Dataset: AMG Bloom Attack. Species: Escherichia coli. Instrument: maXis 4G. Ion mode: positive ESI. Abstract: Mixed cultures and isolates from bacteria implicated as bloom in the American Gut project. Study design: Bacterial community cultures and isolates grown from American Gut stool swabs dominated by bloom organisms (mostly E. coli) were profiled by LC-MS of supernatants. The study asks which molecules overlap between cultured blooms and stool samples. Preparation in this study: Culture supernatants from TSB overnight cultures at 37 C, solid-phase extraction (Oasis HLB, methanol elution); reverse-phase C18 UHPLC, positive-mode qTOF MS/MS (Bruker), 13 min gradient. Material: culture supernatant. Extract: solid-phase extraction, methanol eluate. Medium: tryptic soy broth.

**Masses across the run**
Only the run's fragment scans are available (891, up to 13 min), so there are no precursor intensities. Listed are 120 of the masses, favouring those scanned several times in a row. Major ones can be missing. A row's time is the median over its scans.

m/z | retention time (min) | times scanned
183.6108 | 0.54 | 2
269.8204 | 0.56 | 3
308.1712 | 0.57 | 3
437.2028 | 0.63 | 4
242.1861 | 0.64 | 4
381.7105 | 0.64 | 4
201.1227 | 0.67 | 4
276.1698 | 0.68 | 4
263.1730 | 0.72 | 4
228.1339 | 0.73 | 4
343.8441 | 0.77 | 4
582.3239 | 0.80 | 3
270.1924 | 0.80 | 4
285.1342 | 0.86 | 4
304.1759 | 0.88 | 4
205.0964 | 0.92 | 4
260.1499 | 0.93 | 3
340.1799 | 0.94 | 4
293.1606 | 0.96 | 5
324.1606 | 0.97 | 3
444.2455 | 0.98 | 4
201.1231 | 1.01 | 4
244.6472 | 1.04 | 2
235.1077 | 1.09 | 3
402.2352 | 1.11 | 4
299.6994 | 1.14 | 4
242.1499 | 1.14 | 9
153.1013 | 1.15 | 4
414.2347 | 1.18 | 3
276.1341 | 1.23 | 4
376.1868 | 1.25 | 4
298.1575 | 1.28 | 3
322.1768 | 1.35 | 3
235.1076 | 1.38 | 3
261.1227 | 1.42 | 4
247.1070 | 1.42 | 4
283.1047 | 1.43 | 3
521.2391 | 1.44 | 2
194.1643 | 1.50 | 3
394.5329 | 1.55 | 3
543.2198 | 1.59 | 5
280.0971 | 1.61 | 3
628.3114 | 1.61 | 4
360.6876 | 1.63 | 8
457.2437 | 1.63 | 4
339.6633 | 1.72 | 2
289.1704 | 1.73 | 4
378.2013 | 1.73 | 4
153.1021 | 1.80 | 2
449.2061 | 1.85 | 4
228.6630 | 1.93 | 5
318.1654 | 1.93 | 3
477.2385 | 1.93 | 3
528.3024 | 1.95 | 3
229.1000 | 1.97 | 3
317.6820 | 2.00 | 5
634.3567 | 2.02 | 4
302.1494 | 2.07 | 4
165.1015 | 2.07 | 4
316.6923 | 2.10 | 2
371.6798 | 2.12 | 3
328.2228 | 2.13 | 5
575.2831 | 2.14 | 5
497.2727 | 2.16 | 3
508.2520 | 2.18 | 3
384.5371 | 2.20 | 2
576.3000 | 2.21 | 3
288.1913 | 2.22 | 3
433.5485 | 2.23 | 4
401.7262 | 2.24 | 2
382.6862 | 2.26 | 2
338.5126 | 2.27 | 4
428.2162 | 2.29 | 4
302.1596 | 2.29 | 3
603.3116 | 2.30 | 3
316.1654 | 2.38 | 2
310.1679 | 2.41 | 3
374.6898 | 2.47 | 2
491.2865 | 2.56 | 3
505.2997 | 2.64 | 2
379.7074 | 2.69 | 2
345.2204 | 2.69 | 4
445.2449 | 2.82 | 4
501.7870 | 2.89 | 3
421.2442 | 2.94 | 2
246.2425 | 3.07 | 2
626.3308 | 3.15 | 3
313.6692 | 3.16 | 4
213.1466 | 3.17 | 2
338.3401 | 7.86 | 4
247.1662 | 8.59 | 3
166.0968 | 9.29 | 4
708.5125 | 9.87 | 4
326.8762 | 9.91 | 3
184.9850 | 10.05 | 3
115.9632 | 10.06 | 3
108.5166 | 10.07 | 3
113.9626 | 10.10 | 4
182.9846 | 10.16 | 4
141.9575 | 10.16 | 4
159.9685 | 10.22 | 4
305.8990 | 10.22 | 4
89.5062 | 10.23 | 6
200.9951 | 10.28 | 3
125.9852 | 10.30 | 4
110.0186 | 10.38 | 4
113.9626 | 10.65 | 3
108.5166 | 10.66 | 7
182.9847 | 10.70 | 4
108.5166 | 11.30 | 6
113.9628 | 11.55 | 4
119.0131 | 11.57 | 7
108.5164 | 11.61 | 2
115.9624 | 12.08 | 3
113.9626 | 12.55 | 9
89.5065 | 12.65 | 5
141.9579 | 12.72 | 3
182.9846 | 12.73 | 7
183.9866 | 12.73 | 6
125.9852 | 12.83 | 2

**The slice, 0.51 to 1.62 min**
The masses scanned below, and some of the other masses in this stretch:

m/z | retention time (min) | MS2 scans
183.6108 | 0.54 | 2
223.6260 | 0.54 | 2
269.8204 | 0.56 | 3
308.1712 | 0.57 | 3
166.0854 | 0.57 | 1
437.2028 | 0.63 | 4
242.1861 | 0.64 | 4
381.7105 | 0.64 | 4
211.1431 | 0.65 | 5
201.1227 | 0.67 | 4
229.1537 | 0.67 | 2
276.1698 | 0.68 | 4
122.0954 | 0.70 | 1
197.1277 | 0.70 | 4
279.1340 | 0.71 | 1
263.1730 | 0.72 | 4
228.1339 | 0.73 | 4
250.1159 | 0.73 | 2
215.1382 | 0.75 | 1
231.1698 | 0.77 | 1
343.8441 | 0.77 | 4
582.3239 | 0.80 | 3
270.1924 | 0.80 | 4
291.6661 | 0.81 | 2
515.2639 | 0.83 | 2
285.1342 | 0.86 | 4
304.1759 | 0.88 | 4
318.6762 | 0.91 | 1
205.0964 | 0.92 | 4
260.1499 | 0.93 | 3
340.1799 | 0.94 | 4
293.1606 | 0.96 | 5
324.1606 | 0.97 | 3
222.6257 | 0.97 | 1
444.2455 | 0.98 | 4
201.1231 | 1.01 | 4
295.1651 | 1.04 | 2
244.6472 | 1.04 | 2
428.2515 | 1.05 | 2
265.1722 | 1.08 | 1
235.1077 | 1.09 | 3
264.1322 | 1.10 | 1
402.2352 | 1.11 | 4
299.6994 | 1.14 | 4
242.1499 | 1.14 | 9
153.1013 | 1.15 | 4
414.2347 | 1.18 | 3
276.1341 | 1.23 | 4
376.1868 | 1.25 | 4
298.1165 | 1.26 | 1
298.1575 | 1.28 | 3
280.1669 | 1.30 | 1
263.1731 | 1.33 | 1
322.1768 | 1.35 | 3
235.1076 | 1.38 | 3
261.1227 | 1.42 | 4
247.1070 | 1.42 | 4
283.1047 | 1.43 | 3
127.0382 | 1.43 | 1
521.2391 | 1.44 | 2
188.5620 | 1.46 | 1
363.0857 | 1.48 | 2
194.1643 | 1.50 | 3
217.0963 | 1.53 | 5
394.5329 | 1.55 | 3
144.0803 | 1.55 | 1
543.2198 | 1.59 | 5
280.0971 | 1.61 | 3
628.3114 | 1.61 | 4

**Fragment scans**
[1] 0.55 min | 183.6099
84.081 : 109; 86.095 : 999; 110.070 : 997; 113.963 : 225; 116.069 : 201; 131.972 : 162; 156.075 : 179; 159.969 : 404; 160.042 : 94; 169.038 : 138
No formula scored well. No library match.

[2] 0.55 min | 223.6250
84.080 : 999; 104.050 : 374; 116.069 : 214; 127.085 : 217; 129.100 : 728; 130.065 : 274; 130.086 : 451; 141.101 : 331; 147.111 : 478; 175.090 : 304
No formula scored well. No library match.

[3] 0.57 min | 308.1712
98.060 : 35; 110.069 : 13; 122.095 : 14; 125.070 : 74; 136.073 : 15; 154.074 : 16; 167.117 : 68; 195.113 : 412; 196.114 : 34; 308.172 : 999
C14H22N5O3+; most likely C14H21N5O3 as [M+H]+. No structure assigned. Estimated probability 0.82.
Assigned peaks: 308.172 C14H22N5O3+ precursor; 195.113 C10H15N2O2+; 167.117 C9H15N2O+; 125.070 C6H9N2O+; 98.060 C5H8NO+

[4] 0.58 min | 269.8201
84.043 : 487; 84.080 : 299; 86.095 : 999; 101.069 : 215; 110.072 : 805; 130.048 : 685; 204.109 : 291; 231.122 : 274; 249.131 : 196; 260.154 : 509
No formula scored well. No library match.

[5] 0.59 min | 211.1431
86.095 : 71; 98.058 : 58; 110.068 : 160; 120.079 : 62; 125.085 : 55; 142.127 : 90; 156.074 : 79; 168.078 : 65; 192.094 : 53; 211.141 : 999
Best ion formula, uncertain: C11H19N2O2+. A better scan would help confirm this.

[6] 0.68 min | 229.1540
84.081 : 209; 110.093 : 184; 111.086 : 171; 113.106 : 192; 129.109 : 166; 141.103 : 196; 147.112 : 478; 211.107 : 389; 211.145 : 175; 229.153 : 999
Ion formula C11H21N2O3+; adduct and structure open. A better scan would help confirm this.

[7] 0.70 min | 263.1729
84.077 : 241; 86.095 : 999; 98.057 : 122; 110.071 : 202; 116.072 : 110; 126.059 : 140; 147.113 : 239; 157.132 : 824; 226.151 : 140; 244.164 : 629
Small ions: 86.095 C5H12N+. Often a marker: 86.095 (leucine or isoleucine immonium); isomers are possible. No formula scored well. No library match.

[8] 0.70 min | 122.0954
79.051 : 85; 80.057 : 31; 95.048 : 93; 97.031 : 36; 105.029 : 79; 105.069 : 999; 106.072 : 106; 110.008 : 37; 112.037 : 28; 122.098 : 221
Ion formula C8H12N+; adduct and structure open. Estimated probability 0.96. Class: Benzene and substituted derivatives. A better scan would help confirm this.
Assigned peaks: 105.069 C8H9+ (loss of NH3)

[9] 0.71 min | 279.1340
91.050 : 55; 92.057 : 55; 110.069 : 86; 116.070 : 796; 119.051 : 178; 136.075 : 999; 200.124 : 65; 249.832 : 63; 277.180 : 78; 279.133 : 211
[M+H]+ of C14H18N2O4; a weak lead is tyrosyl-proline, NC(Cc1ccc(O)cc1)C(=O)N1CCCC1C(=O)O or something close to it. Estimated probability 0.57. Class: Carboxylic acids and derivatives.
Assigned peaks: 279.133 C14H19N2O4+ precursor; 136.075 C8H10NO+; 116.070 C5H10NO2+; 91.050 C2H7N2O2+
Ranked candidates for C14H18N2O4 [M+H]+: tyrosyl-proline, NC(Cc1ccc(O)cc1)C(=O)N1CCCC1C(=O)O, p=0.43; none of these, p=0.57

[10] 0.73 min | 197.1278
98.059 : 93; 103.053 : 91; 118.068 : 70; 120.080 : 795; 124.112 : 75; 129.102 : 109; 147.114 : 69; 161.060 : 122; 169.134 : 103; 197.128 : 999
Best ion formula, uncertain: C10H17N2O2+. Estimated probability 0.54.
Assigned peaks: 197.128 C10H17N2O2+ precursor; 169.134 C9H17N2O+ (loss of CO); 147.114 C6H15N2O2+ (loss of C4H2); 129.102 C6H13N2O+ (loss of C4H4O); 124.112 C8H14N+ (loss of C2H3NO2); 120.080 C8H10N+ (loss of C2H7NO2); 103.053 C8H7+; 98.059 C5H8NO+ (loss of C5H9NO)

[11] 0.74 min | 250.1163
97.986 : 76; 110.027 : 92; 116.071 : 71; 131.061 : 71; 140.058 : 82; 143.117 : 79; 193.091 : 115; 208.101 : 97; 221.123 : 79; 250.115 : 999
Ion formula C10H17N3NaO3+; adduct and structure open. Another ion of the same compound would help confirm this.

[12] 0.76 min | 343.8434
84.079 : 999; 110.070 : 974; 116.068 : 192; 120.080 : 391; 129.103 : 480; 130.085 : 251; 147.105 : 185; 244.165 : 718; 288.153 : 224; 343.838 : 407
Small ions: 84.079 C5H10N+. Often a marker: 84.079 (lysine or pipecolate immonium); isomers are possible. No formula scored well. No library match.

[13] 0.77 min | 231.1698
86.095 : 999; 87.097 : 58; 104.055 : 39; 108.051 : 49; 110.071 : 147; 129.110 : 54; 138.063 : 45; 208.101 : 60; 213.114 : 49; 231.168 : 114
C11H23N2O3+; most likely C11H22N2O3 as [M+H]+. No structure assigned. Estimated probability 0.90. Class: Carboxylic acids and derivatives.
Assigned peaks: 231.168 C11H23N2O3+ precursor; 86.095 C5H12N+

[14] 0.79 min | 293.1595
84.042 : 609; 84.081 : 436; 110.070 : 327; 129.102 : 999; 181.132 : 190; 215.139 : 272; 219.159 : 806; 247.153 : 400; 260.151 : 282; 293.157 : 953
Best ion formula, uncertain: C14H21N4O3+. Estimated probability 0.79.
Assigned peaks: 293.157 C14H21N4O3+ precursor; 247.153 C13H19N4O+ (loss of CH2O2); 219.159 C12H19N4+ (loss of C2H2O3); 215.139 C10H19N2O3+ (loss of C4H2N2); 181.132 C10H17N2O+; 129.102 C6H13N2O+; 110.070 C5H8N3+; 84.081 C5H10N+

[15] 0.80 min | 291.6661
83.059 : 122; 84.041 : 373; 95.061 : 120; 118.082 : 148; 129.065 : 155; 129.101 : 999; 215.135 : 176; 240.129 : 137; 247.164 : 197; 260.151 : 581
No formula scored well. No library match.

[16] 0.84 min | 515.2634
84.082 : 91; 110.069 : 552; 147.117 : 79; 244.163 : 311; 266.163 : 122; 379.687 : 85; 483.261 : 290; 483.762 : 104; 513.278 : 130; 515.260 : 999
Small ions: 147.117 C11H15+, 84.082 C5H10N+. Often a marker: 84.082 (lysine or pipecolate immonium); isomers are possible. No formula scored well. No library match.

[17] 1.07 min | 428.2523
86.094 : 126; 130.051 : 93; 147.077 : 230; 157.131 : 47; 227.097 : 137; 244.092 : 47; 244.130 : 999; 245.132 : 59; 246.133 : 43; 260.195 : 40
C19H34N5O6+; most likely C19H33N5O6 as [M+H]+. No structure assigned. Estimated probability 0.95. Class: Polypeptides.
Assigned peaks: 244.092 C9H14N3O5+; 227.097 C5H15N4O6+; 147.077 C5H11N2O3+; 130.051 C5H8NO3+
Ranked candidates for C19H33N5O6 [M+H]+: CCC(C)C(NC(=O)C(C)N)C(=O)N1CCCC1C(=O)NC(CCC(N)=O)C(=O)O (in silico), p=0.14; CC(C)CC(NC(=O)C(C)N)C(=O)N1CCCC1C(=O)NC(CCC(N)=O)C(=O)O (in silico), p=0.09; none of these, p=0.77

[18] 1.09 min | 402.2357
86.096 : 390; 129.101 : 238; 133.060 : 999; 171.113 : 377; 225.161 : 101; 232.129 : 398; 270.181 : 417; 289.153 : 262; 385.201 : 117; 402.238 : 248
C17H32N5O6+; most likely C17H31N5O6 as [M+H]+. No structure assigned. Estimated probability 0.96. Class: Polypeptides.
Assigned peaks: 402.238 C17H32N5O6+ precursor; 289.153 C16H21N2O3+; 270.181 C13H24N3O3+; 232.129 C9H18N3O4+; 225.161 C12H21N2O2+; 171.113 C8H15N2O2+; 133.060 C4H9N2O3+; 86.096 C5H12N+
Ranked candidates for C17H31N5O6 [M+H]+: CCC(C)C(N)C(=O)NCC(=O)NC(C(=O)NC(CC(N)=O)C(=O)O)C(C)C (in silico), p=0.07; CC(C)CC(N)C(=O)NCC(=O)NC(C(=O)NC(CC(N)=O)C(=O)O)C(C)C (in silico), p=0.05; none of these, p=0.88

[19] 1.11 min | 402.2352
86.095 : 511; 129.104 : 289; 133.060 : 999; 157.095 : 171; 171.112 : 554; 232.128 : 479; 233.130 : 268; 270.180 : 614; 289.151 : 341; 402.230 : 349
C17H32N5O6+; most likely C17H31N5O6 as [M+H]+. No structure assigned. Estimated probability 0.96. Class: Polypeptides.
Assigned peaks: 402.230 C17H32N5O6+ precursor; 289.151 C11H21N4O5+; 270.180 C13H24N3O3+; 232.128 C9H18N3O4+; 171.112 C8H15N2O2+; 133.060 C4H9N2O3+; 86.095 C5H12N+
Ranked candidates for C17H31N5O6 [M+H]+: CCC(C)C(N)C(=O)NCC(=O)NC(C(=O)NC(CC(N)=O)C(=O)O)C(C)C (in silico), p=0.07; CC(C)CC(N)C(=O)NCC(=O)NC(C(=O)NC(CC(N)=O)C(=O)O)C(C)C (in silico), p=0.05; none of these, p=0.88

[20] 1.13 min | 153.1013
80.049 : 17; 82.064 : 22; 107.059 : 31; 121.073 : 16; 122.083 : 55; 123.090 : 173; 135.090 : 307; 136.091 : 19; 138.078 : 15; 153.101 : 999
C8H13N2O+; most likely C8H12N2O as [M+H]+. No structure assigned. Estimated probability 0.95.
Assigned peaks: 153.101 C8H13N2O+ precursor; 135.090 C8H11N2+ (loss of H2O); 123.090 C7H11N2+ (loss of CH2O); 107.059 C6H7N2+ (loss of C2H6O); 82.064 C5H8N+ (loss of C3H5NO); 80.049 C5H6N+ (loss of C3H7NO)

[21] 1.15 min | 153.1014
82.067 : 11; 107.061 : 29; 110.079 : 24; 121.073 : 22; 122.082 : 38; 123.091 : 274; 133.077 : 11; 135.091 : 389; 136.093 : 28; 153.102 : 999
C8H13N2O+; most likely C8H12N2O as [M+H]+. No structure assigned. Estimated probability 0.97.
Assigned peaks: 153.102 C8H13N2O+ precursor; 135.091 C8H11N2+ (loss of H2O); 123.091 C7H11N2+ (loss of CH2O); 107.061 C6H7N2+ (loss of C2H6O)

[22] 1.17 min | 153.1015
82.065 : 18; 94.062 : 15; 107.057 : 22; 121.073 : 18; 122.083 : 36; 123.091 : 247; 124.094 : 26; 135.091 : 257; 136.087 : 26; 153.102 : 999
C8H13N2O+; most likely C8H12N2O as [M+H]+. No structure assigned. Estimated probability 0.95.
Assigned peaks: 153.102 C8H13N2O+ precursor; 135.091 C8H11N2+ (loss of H2O); 123.091 C7H11N2+ (loss of CH2O); 82.065 C5H8N+ (loss of C3H5NO)

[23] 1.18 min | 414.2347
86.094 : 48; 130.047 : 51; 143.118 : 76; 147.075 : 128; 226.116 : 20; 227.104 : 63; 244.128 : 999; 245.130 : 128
C18H32N5O6+; most likely C18H31N5O6 as [M+H]+. No structure assigned. Estimated probability 0.99. Class: Polypeptides.
Assigned peaks: 244.128 C10H18N3O4+; 147.075 C5H11N2O3+; 143.118 C7H15N2O+
Ranked candidates for C18H31N5O6 [M+H]+: CCC(C)C(NC(=O)CN)C(=O)N1CCCC1C(=O)NC(CCC(N)=O)C(=O)O (in silico), p=0.11; CC(C)CC(NC(=O)CN)C(=O)N1CCCC1C(=O)NC(CCC(N)=O)C(=O)O (in silico), p=0.05; none of these, p=0.84

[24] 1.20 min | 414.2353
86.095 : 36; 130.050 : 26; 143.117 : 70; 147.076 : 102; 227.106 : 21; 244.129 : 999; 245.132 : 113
C18H32N5O6+; most likely C18H31N5O6 as [M+H]+. No structure assigned. Estimated probability 0.99. Class: Polypeptides.
Assigned peaks: 244.129 C10H18N3O4+; 147.076 C5H11N2O3+; 143.117 C7H15N2O+
Ranked candidates for C18H31N5O6 [M+H]+: CCC(C)C(NC(=O)CN)C(=O)N1CCCC1C(=O)NC(CCC(N)=O)C(=O)O (in silico), p=0.11; CC(C)CC(NC(=O)CN)C(=O)N1CCCC1C(=O)NC(CCC(N)=O)C(=O)O (in silico), p=0.05; none of these, p=0.84

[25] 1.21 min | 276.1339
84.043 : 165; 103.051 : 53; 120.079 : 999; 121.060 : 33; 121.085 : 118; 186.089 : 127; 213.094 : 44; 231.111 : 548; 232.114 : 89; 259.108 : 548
Ion formula C14H18N3O3+; adduct and structure open. Estimated probability 1.00. Class: Carboxylic acids and derivatives.
Assigned peaks: 259.108 C14H15N2O3+ (loss of NH3); 231.111 C13H15N2O2+ (loss of CH3NO); 186.089 C12H12NO+ (loss of C2H6N2O2); 120.079 C8H10N+; 103.051 C3H7N2O2+; 84.043 C4H6NO+

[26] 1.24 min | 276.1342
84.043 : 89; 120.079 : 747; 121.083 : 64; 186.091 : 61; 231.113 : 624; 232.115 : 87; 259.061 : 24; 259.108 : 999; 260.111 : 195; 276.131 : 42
Best ion formula, uncertain: C14H18N3O3+. Estimated probability 0.54.
Assigned peaks: 276.131 C14H18N3O3+ precursor; 259.108 C14H15N2O3+ (loss of NH3); 231.113 C13H15N2O2+ (loss of CH3NO); 186.091 C12H12NO+ (loss of C2H6N2O2); 120.079 C8H10N+; 84.043 C4H6NO+
Ranked candidates for C14H17N3O3 [M+H]+: Cyclo(S-Phe-S-Gln), NC(=O)CCC1NC(=O)C(Cc2ccccc2)NC1=O, p=0.45; none of these, p=0.55

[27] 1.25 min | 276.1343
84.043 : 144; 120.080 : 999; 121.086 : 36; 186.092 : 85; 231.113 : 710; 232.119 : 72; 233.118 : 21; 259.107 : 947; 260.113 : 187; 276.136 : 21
Ion formula C14H18N3O3+; adduct and structure open. Estimated probability 1.00. Class: Carboxylic acids and derivatives.
Assigned peaks: 276.136 C14H18N3O3+ precursor; 259.107 C14H15N2O3+ (loss of NH3); 231.113 C13H15N2O2+ (loss of CH3NO); 186.092 C12H12NO+ (loss of C2H6N2O2); 120.080 C8H10N+; 84.043 C4H6NO+

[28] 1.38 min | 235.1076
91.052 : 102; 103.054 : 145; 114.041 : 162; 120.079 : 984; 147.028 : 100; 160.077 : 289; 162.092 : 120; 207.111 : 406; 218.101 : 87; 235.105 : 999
C12H15N2O3+; most likely C12H14N2O3 as [M+H]+. No structure assigned. Estimated probability 0.82.
Assigned peaks: 235.105 C12H15N2O3+ precursor; 207.111 C11H15N2O2+ (loss of CO); 162.092 C10H12NO+ (loss of C2H3NO2); 120.079 C8H10N+; 103.054 C8H7+
Ranked candidates for C12H14N2O3 [M+H]+: CYCLO(-PHE-SER), O=C1NC(Cc2ccccc2)C(=O)NC1CO, p=0.13; none of these, p=0.87

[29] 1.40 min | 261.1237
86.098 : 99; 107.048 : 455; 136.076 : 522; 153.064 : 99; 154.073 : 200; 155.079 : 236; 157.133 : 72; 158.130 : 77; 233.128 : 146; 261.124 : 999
Ion formula C14H17N2O3+; adduct and structure open. Estimated probability 1.00. Class: Carboxylic acids and derivatives. May be an in-source fragment.
Assigned peaks: 261.124 C14H17N2O3+ precursor; 233.128 C13H17N2O2+ (loss of CO); 153.064 C7H9N2O2+; 136.076 C8H10NO+; 107.048 C7H7O+

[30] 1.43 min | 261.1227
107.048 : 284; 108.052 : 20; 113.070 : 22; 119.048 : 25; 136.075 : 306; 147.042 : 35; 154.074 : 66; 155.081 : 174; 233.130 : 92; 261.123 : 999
[M+H]+ of C14H16N2O3. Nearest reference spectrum cyclo(tyrosyl-prolyl), O=C1C(Cc2ccc(O)cc2)N=C(O)C2CCCN12; the fit is partial, so an isomer is as likely. Class: Carboxylic acids and derivatives.
Assigned peaks: 261.123 C14H17N2O3+ precursor; 233.130 C13H17N2O2+ (loss of CO); 155.081 C7H11N2O2+; 147.042 C9H7O2+; 136.075 C8H10NO+; 119.048 C8H7O+; 113.070 C5H9N2O+; 107.048 C7H7O+

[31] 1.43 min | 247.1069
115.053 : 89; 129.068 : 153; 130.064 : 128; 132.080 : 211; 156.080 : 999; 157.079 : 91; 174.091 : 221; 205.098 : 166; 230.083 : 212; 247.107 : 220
C13H15N2O3+; most likely C13H14N2O3 as [M+H]+. No structure assigned. Estimated probability 0.91.
Assigned peaks: 247.107 C13H15N2O3+ precursor; 205.098 C11H13N2O2+ (loss of C2H2O); 174.091 C11H12NO+ (loss of C2H3NO2); 156.080 C11H10N+ (loss of C2H5NO3); 132.080 C9H10N+; 130.064 C9H8N+; 129.068 C10H9+; 115.053 C9H7+
Ranked candidates for C13H14N2O3 [M+H]+: O=C(O)C1Cc2c([nH]c3ccccc23)C(CO)N1, p=0.50; O=C(O)C1Cc2c([nH]c3ccccc23)CN1CO, p=0.04; N-Acetyltryptophan, CC(=O)NC(Cc1c[nH]c2ccccc12)C(=O)O, p=0.03; none of these, p=0.43

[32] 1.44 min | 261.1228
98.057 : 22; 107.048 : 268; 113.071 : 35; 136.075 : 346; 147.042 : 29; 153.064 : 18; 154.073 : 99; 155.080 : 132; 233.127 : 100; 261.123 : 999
C14H16N2O3, seen as [M+H]+. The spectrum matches cyclo(tyrosyl-prolyl), OC1=NC(Cc2ccc(O)cc2)C(=O)N2CCCC12 (MSI level 2). (Carboxylic acids and derivatives).
Assigned peaks: 261.123 C14H17N2O3+ precursor; 233.127 C13H17N2O2+ (loss of CO); 155.080 C7H11N2O2+ (*C1N=C(O)C2CCCN2C1=O); 153.064 C7H9N2O2+ (*C1N=C(O)C2CCCN2C1=O); 136.075 C8H10NO+ tyrosine immonium; 113.071 C5H9N2O+; 107.048 C7H7O+ hydroxybenzyl

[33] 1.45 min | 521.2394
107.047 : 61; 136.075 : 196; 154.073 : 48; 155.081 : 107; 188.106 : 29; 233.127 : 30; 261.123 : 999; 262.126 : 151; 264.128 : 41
Comes out with scan 32, and the two masses fit one molecule, C14H16N2O3, as [M+H]+ there and [2M+H]+ here. That would make the ion C28H33N4O6+.
Assigned peaks: 261.123 C14H17N2O3+; 155.081 C7H11N2O2+; 136.075 C8H10NO+

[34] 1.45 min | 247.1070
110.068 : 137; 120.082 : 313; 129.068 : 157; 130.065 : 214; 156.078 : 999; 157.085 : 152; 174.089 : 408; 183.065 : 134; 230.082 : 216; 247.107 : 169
C13H15N2O3+; most likely C13H14N2O3 as [M+H]+. No structure assigned. Estimated probability 0.90.
Assigned peaks: 247.107 C13H15N2O3+ precursor; 230.082 C13H12NO3+ (loss of NH3); 130.065 C9H8N+; 129.068 C10H9+; 120.082 C8H10N+
Ranked candidates for C13H14N2O3 [M+H]+: O=C(O)C1Cc2c([nH]c3ccccc23)C(CO)N1, p=0.50; O=C(O)C1Cc2c([nH]c3ccccc23)CN1CO, p=0.04; N-Acetyltryptophan, CC(=O)NC(Cc1c[nH]c2ccccc12)C(=O)O, p=0.03; none of these, p=0.43

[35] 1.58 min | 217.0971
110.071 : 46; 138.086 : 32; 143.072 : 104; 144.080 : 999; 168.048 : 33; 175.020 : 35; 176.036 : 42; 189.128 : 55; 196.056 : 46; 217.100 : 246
C12H13N2O2+; most likely C12H12N2O2 as [M+H]+. No structure assigned. Estimated probability 0.93. Class: Indoles and derivatives.
Assigned peaks: 144.080 C10H10N+ (loss of C2H3NO2)

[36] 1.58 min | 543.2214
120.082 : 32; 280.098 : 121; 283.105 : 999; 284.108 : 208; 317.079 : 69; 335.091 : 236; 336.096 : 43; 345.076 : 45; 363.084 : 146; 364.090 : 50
Ion formula C28H32N4NaO6+; adduct and structure open. Estimated probability 0.98. Class: Carboxylic acids and derivatives.
Assigned peaks: 280.098 C17H14NO3+

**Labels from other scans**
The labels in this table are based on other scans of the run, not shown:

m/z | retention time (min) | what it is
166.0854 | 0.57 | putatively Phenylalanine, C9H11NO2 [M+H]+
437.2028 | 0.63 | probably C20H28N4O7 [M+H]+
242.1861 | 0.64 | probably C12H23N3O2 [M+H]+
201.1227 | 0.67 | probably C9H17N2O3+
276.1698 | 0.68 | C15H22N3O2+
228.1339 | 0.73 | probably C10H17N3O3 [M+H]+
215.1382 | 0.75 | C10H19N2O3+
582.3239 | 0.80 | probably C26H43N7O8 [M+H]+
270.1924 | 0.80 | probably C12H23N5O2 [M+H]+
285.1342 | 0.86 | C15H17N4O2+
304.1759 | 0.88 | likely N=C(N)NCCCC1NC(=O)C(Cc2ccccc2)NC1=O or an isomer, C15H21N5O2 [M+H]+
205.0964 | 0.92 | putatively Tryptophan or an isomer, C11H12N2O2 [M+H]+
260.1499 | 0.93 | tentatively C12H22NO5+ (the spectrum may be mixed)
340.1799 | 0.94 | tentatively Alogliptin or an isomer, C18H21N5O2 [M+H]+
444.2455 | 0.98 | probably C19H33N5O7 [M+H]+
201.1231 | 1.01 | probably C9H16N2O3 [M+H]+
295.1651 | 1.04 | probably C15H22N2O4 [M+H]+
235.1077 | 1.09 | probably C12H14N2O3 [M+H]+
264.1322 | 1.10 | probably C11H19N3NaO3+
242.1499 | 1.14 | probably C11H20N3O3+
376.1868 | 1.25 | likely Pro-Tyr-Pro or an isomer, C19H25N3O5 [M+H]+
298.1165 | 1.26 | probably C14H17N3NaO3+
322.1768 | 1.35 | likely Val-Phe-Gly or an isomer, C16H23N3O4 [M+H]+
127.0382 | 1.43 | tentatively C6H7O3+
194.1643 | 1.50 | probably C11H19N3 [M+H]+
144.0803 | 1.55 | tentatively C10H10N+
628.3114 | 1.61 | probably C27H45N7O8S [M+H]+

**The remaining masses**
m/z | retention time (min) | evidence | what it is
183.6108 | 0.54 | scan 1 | unassigned
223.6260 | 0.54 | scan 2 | unassigned
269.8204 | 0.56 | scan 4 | unassigned
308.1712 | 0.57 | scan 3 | probably C14H21N5O3 [M+H]+
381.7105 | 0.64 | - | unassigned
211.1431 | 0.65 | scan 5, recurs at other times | tentatively C11H19N2O2+ (perhaps background, or a peak's tail)
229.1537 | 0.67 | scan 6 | probably C11H21N2O3+
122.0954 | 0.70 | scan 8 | probably C8H12N+
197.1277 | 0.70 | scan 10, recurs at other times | tentatively C10H17N2O2+ (perhaps background, or a peak's tail)
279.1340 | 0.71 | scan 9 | tentatively tyrosyl-proline or an isomer, C14H18N2O4 [M+H]+
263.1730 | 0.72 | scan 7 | unassigned
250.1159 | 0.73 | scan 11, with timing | probably [M+Na]+ of the molecule that gives 228.1339 (C10H17N3O3)
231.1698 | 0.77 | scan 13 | probably C11H22N2O3 [M+H]+
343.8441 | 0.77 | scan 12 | unassigned
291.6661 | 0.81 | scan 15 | unassigned
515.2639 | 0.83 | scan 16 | unassigned
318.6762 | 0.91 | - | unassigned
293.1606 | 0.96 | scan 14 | tentatively C14H21N4O3+
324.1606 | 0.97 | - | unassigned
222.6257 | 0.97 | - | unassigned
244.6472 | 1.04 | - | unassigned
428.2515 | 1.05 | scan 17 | probably C19H33N5O6 [M+H]+
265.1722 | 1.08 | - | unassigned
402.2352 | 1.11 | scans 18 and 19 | probably C17H31N5O6 [M+H]+
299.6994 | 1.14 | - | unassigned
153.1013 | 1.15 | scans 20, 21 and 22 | probably C8H12N2O [M+H]+
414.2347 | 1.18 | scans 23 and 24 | probably C18H31N5O6 [M+H]+
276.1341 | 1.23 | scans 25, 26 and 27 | C14H18N3O3+
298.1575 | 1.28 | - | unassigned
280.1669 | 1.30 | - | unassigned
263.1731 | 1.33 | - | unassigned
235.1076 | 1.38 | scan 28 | probably C12H14N2O3 [M+H]+
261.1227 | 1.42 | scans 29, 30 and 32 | putatively cyclo(tyrosyl-prolyl), C14H16N2O3 [M+H]+
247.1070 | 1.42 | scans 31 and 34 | probably C13H14N2O3 [M+H]+
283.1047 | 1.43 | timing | probably [M+Na]+ of the molecule that gives 261.1227 (putatively cyclo(tyrosyl-prolyl))
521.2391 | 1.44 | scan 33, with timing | probably [2M+H]+ of the molecule that gives 261.1227 (putatively cyclo(tyrosyl-prolyl))
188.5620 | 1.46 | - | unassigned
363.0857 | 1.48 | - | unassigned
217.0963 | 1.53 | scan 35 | probably C12H12N2O2 [M+H]+
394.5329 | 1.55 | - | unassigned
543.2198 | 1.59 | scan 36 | C28H32N4NaO6+
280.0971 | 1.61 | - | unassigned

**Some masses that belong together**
- At 0.73 min, 2 masses probably come from one molecule, C10H17N3O3: 228.1339 [M+H]+ and 250.1159 [M+Na]+.
- At 1.42 min, 3 masses probably come from one molecule, putatively cyclo(tyrosyl-prolyl) (C14H16N2O3): 261.1227 [M+H]+, 283.1047 [M+Na]+ and 521.2391 [2M+H]+.